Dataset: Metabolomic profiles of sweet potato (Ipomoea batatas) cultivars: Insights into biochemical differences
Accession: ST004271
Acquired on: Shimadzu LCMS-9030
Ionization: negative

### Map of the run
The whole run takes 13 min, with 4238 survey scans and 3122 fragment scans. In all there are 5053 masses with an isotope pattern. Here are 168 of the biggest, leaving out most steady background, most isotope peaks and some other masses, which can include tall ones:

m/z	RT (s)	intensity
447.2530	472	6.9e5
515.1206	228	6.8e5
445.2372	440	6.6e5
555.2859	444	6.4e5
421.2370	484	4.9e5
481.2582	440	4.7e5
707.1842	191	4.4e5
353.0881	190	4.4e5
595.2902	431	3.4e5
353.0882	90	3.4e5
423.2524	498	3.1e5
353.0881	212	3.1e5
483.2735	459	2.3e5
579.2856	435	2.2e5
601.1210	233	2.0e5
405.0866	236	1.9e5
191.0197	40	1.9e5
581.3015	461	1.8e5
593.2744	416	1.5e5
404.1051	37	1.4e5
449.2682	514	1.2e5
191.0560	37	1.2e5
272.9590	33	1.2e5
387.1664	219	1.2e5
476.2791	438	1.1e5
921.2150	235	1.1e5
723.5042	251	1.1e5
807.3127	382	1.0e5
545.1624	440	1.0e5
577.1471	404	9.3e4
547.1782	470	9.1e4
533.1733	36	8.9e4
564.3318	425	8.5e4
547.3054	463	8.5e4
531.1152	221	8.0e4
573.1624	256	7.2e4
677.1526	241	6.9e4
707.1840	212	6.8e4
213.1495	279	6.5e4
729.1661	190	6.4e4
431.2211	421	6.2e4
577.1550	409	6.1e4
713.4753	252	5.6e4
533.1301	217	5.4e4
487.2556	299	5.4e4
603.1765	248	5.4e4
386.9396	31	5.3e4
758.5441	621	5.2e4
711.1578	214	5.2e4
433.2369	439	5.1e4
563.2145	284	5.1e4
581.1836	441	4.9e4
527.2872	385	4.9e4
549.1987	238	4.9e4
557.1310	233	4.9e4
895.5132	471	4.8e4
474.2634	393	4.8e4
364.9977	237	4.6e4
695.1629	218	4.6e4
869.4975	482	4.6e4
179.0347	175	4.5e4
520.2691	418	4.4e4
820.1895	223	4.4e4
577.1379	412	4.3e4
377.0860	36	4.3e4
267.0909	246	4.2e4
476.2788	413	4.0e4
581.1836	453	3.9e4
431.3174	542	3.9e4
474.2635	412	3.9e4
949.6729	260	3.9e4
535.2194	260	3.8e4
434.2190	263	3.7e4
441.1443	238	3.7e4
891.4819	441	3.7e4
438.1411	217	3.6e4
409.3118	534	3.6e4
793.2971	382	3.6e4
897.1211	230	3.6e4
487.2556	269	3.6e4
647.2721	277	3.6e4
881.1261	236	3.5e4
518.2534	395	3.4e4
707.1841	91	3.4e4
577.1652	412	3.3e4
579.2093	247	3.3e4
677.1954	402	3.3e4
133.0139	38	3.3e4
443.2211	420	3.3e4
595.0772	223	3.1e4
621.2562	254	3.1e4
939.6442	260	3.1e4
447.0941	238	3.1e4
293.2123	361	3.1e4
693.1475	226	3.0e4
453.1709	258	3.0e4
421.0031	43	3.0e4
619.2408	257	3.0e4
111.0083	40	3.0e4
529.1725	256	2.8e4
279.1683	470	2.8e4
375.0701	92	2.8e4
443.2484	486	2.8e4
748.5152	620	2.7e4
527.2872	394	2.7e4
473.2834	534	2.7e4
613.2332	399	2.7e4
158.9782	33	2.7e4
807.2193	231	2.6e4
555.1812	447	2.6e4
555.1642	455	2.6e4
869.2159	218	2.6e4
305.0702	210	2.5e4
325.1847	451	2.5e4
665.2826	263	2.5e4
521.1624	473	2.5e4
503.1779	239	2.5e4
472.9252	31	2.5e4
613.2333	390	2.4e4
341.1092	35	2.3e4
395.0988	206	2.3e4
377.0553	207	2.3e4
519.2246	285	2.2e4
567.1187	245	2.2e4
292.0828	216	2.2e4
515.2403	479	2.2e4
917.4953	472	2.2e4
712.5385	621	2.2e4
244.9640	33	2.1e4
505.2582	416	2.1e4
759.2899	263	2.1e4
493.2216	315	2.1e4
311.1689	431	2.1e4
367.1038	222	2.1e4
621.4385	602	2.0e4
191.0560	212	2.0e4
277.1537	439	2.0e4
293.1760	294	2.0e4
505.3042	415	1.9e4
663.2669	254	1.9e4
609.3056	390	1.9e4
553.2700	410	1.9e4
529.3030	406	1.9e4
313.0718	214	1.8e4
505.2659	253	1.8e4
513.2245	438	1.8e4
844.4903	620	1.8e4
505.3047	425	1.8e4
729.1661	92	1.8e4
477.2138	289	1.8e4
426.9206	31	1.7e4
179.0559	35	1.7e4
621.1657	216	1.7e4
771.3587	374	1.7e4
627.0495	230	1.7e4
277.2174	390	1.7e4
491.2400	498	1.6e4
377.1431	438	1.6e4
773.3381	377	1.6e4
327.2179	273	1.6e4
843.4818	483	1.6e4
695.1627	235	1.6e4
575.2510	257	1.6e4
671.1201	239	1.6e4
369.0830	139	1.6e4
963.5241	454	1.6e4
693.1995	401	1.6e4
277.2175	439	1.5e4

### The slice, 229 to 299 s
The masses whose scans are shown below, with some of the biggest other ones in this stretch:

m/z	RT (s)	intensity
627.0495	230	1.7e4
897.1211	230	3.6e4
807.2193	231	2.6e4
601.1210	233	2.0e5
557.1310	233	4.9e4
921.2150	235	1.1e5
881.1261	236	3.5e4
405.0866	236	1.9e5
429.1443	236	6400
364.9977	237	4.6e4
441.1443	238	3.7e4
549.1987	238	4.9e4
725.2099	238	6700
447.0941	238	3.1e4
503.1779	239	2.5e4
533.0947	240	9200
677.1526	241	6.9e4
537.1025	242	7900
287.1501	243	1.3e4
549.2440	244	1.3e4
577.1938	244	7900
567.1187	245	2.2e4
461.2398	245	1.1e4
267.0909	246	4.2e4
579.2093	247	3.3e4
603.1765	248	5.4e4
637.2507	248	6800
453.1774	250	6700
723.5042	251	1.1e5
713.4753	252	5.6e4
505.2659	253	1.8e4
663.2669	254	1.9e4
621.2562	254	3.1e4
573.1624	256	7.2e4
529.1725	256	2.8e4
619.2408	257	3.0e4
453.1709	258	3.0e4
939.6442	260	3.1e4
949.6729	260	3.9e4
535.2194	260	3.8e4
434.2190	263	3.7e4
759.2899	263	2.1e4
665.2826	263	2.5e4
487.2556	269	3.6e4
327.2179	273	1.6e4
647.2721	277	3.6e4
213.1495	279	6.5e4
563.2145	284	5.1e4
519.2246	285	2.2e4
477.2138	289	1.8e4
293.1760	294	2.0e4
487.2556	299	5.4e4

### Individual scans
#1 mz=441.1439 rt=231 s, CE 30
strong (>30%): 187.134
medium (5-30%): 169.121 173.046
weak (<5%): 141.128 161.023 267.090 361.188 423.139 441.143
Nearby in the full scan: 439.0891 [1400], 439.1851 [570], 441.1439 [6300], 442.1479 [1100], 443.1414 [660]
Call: C17H29O11S-; most likely C17H30O11S as [M-H]-. No structure assigned. A better scan would help confirm this. (p = 0.84)

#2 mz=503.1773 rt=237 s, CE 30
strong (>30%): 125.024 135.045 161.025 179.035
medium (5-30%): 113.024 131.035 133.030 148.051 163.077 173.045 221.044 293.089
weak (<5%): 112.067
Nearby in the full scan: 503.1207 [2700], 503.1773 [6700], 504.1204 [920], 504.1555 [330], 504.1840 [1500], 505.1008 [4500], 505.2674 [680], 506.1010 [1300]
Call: C22H31O13-; most likely C21H30O11 as [M+HCOO]-. No structure assigned. (p = 0.76)

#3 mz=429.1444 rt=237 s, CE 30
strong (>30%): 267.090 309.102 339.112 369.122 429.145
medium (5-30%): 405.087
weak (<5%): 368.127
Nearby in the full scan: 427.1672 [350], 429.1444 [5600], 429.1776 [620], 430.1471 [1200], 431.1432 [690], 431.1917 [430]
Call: Neutral losses: C2H4O2 to 369.122, C6H10O5 to 267.090. Tentative formulas, best first: C18H26N2O8P-, score 0.09. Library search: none.

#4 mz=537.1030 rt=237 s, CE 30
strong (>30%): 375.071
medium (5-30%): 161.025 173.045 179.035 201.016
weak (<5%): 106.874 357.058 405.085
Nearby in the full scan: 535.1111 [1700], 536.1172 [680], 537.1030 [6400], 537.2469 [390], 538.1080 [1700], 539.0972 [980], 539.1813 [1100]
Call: Likely 3,4-di-O-caffeoylquinic acid, O=C(C=Cc1ccc(O)c(O)c1)OC1CC(O)(C(=O)O)CC(O)C1OC(=O)C=Cc1ccc(O)c(O)c1 (C25H24O12, [M+Na-2H]-). (p = 0.72) Class: Organooxygen compounds. Another ion of the same compound would help confirm this.

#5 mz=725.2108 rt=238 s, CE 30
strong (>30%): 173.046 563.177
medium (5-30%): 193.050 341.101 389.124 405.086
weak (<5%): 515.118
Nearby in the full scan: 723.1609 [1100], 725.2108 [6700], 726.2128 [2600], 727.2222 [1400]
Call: C36H37O16-; most likely C36H38O16 as [M-H]-. No structure assigned. A better scan would help confirm this. (p = 0.82)

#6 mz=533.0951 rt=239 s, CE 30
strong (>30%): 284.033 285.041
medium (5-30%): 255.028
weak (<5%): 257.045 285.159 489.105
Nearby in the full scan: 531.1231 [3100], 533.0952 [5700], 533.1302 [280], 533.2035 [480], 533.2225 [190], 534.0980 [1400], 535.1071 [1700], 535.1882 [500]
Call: Tentatively UNII-Y21Y84KXUM, O=C(O)CC(=O)OCC1OC(Oc2c(-c3ccc(O)cc3)oc3cc(O)cc(O)c3c2=O)C(O)C(O)C1O or a related isomer (C24H22O14, [M-H]-). (p = 0.52). Class: Flavonoids.
Chance of each structure for C24H22O14 [M-H]-: UNII-Y21Y84KXUM, O=C(O)CC(=O)OCC1OC(Oc2c(-c3ccc(O)cc3)oc3cc(O)cc(O)c3c2=O)C(O)C(O)C1O: 0.12; other: 0.88

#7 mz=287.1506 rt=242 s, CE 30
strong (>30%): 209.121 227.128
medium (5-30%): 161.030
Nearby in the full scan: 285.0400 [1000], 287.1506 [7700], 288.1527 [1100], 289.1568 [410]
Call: Neutral losses: C2H4O2 to 227.128. Ion formula C14H23O6-; adduct and structure open. (p = 0.90)

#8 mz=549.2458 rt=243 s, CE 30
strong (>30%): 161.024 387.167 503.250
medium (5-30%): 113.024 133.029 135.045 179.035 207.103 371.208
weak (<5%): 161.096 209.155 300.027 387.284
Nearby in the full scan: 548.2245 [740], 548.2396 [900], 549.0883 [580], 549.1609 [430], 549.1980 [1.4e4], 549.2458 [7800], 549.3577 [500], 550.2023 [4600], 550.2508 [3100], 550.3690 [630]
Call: Low-mass fragments fit 113.024 C5H5O3-. Tentative formulas, best first: C27H37N2O10-, score 0.24. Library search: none. The spectrum may be mixed.

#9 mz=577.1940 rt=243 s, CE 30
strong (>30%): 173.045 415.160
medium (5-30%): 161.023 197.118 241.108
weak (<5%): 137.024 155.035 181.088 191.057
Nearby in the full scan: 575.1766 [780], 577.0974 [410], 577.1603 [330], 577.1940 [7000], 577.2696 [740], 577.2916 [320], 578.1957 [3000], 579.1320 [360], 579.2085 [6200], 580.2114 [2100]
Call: Fragment formulas: 415.160 C19H27O10-, 173.045 C7H9O5-. C28H33O13-; most likely C28H34O13 as [M-H]-. No structure assigned. (p = 0.84)

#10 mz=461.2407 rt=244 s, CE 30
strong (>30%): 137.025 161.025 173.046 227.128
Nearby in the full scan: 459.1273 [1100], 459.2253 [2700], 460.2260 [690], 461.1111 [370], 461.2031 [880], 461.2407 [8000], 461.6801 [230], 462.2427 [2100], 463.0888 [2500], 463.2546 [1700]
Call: Best ion formula, uncertain: C22H37O10-. Another ion of the same compound would help confirm this. (p = 0.54)

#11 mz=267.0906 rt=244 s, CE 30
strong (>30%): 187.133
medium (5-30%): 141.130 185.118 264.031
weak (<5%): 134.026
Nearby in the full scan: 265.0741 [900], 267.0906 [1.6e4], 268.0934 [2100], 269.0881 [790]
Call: Neutral losses: SO3 to 187.133. Best ion formula, uncertain: C10H19O6S-. A better scan would help confirm this. (p = 0.73)

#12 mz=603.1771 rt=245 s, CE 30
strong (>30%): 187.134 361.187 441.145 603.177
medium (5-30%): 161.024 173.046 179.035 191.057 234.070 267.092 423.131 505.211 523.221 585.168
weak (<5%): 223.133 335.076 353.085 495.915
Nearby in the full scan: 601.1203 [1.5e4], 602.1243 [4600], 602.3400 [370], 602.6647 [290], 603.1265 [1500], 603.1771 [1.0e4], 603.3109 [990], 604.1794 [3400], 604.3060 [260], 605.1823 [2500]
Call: C26H35O14S-; most likely C26H36O14S as [M-H]-. No structure assigned. (p = 0.83)

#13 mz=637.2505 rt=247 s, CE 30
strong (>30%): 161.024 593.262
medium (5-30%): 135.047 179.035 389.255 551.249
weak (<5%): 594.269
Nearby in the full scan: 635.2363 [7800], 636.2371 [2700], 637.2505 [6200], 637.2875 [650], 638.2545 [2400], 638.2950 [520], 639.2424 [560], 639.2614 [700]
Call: C31H41O14-; most likely C31H42O14 as [M-H]-. No structure assigned. (p = 0.88)

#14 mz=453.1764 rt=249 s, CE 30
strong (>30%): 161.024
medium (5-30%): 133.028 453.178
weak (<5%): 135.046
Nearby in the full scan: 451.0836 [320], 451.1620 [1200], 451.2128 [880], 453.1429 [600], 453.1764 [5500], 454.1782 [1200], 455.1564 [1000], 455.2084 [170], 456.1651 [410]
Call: Fragments: 161.024 C9H5O3-, 135.046 C8H7O2-. C22H29O10-; most likely C22H30O10 as [M-H]-. No structure assigned. (p = 0.94)

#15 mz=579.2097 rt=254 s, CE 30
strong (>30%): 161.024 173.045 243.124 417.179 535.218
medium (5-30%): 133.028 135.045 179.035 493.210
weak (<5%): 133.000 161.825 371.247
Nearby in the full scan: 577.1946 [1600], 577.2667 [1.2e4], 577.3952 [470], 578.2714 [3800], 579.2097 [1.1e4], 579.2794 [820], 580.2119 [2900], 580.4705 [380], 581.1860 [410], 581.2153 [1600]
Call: Assigned ions: 535.218 C27H35O11-, 243.124 C12H19O5-, 173.045 C7H9O5-, 161.024 C9H5O3-. C28H35O13-; most likely C28H36O13 as [M-H]-. No structure assigned. (p = 0.97)

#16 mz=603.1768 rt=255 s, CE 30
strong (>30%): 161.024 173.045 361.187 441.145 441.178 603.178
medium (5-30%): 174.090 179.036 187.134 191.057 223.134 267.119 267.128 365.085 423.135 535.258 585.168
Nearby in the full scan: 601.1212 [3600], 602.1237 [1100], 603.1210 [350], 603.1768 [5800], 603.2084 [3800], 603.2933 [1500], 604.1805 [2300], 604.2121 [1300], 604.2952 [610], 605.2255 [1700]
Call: C26H35O14S-; most likely C26H36O14S as [M-H]-. No structure assigned. (p = 0.81)

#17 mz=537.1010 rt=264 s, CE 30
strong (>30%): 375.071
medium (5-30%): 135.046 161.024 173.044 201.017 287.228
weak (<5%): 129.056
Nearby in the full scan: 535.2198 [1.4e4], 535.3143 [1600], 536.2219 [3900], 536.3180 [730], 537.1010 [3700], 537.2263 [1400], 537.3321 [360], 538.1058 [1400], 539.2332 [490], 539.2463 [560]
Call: Likely 3,4-di-O-caffeoylquinic acid, O=C(C=Cc1ccc(O)c(O)c1)OC1CC(O)(C(=O)O)CC(O)C1OC(=O)C=Cc1ccc(O)c(O)c1 (C25H24O12, [M+Na-2H]-). (p = 0.72) Class: Organooxygen compounds. Another ion of the same compound would help confirm this.

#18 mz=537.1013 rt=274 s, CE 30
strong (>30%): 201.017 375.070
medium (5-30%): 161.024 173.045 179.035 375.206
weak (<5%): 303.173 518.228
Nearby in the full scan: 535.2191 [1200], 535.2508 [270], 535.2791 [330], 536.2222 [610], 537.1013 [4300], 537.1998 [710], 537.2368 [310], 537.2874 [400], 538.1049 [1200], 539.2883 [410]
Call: Ion formula C25H22NaO12-; adduct and structure open. (p = 0.97) Class: Organooxygen compounds. Another ion of the same compound would help confirm this.

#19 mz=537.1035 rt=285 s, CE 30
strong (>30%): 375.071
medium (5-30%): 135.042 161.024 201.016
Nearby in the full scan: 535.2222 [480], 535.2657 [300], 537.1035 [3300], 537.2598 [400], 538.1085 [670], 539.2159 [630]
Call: Peaks explained: 375.071 C18H15O9-, 161.024 C9H5O3-. Best ion formula, uncertain: C27H21O12-. (p = 0.62)

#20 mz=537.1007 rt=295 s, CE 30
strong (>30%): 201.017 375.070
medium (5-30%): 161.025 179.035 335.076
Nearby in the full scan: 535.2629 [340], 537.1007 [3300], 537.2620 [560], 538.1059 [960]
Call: Likely 3,4-di-O-caffeoylquinic acid, O=C(C=Cc1ccc(O)c(O)c1)OC1CC(O)(C(=O)O)CC(O)C1OC(=O)C=Cc1ccc(O)c(O)c1 (C25H24O12, [M+Na-2H]-). (p = 0.71) Class: Organooxygen compounds. Another ion of the same compound would help confirm this.

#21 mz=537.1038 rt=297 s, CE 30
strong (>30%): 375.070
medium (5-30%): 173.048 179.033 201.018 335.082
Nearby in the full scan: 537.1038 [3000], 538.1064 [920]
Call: [M+Na-2H]- of C25H24O12; best candidate, uncertain: 3,4-di-O-caffeoylquinic acid, O=C(C=Cc1ccc(O)c(O)c1)OC1CC(O)(C(=O)O)CC(O)C1OC(=O)C=Cc1ccc(O)c(O)c1. Another ion of the same compound would help confirm this. (p = 0.68)

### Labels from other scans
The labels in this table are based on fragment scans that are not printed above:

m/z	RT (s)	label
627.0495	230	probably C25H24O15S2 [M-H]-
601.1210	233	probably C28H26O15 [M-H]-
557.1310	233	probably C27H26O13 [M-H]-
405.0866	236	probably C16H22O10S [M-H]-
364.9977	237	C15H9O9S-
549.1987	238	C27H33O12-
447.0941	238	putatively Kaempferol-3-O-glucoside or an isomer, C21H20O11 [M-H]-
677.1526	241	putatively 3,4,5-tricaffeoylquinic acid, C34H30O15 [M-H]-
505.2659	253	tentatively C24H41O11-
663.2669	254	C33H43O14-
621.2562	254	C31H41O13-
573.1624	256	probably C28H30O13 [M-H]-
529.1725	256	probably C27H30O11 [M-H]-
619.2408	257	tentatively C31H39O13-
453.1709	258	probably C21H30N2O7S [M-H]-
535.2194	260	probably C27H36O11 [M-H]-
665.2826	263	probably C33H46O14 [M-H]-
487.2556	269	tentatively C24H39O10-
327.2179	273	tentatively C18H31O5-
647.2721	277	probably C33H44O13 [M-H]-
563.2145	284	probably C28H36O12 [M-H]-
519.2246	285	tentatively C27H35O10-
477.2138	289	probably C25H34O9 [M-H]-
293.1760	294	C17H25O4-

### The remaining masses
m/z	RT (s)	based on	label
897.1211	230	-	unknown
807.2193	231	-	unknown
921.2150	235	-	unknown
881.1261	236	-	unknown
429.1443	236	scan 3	unknown
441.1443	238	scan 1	probably C17H30O11S [M-H]-
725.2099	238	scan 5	probably C36H38O16 [M-H]-
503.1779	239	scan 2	probably C21H30O11 [M+HCOO]-
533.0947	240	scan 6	tentatively UNII-Y21Y84KXUM or an isomer, C24H22O14 [M-H]-
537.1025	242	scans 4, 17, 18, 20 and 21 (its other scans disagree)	likely 3,4-di-O-caffeoylquinic acid, C25H24O12 [M+Na-2H]-
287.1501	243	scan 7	C14H23O6-
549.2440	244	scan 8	unknown
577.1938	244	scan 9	probably C28H34O13 [M-H]-
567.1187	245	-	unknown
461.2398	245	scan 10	tentatively C22H37O10-
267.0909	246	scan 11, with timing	C10H19O6S-, probably an in-source fragment of the molecule that gives 603.1765 (C26H36O14S)
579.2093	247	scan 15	probably C28H36O13 [M-H]-
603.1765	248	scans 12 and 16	probably C26H36O14S [M-H]-
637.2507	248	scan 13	probably C31H42O14 [M-H]-
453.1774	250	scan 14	probably C22H30O10 [M-H]-
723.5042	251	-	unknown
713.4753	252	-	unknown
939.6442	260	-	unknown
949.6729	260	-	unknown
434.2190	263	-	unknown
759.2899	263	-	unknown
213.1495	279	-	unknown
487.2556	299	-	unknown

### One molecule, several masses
- At 248 s, 2 masses probably come from one molecule, C26H36O14S: 603.1765 [M-H]- and 267.0909 fragment.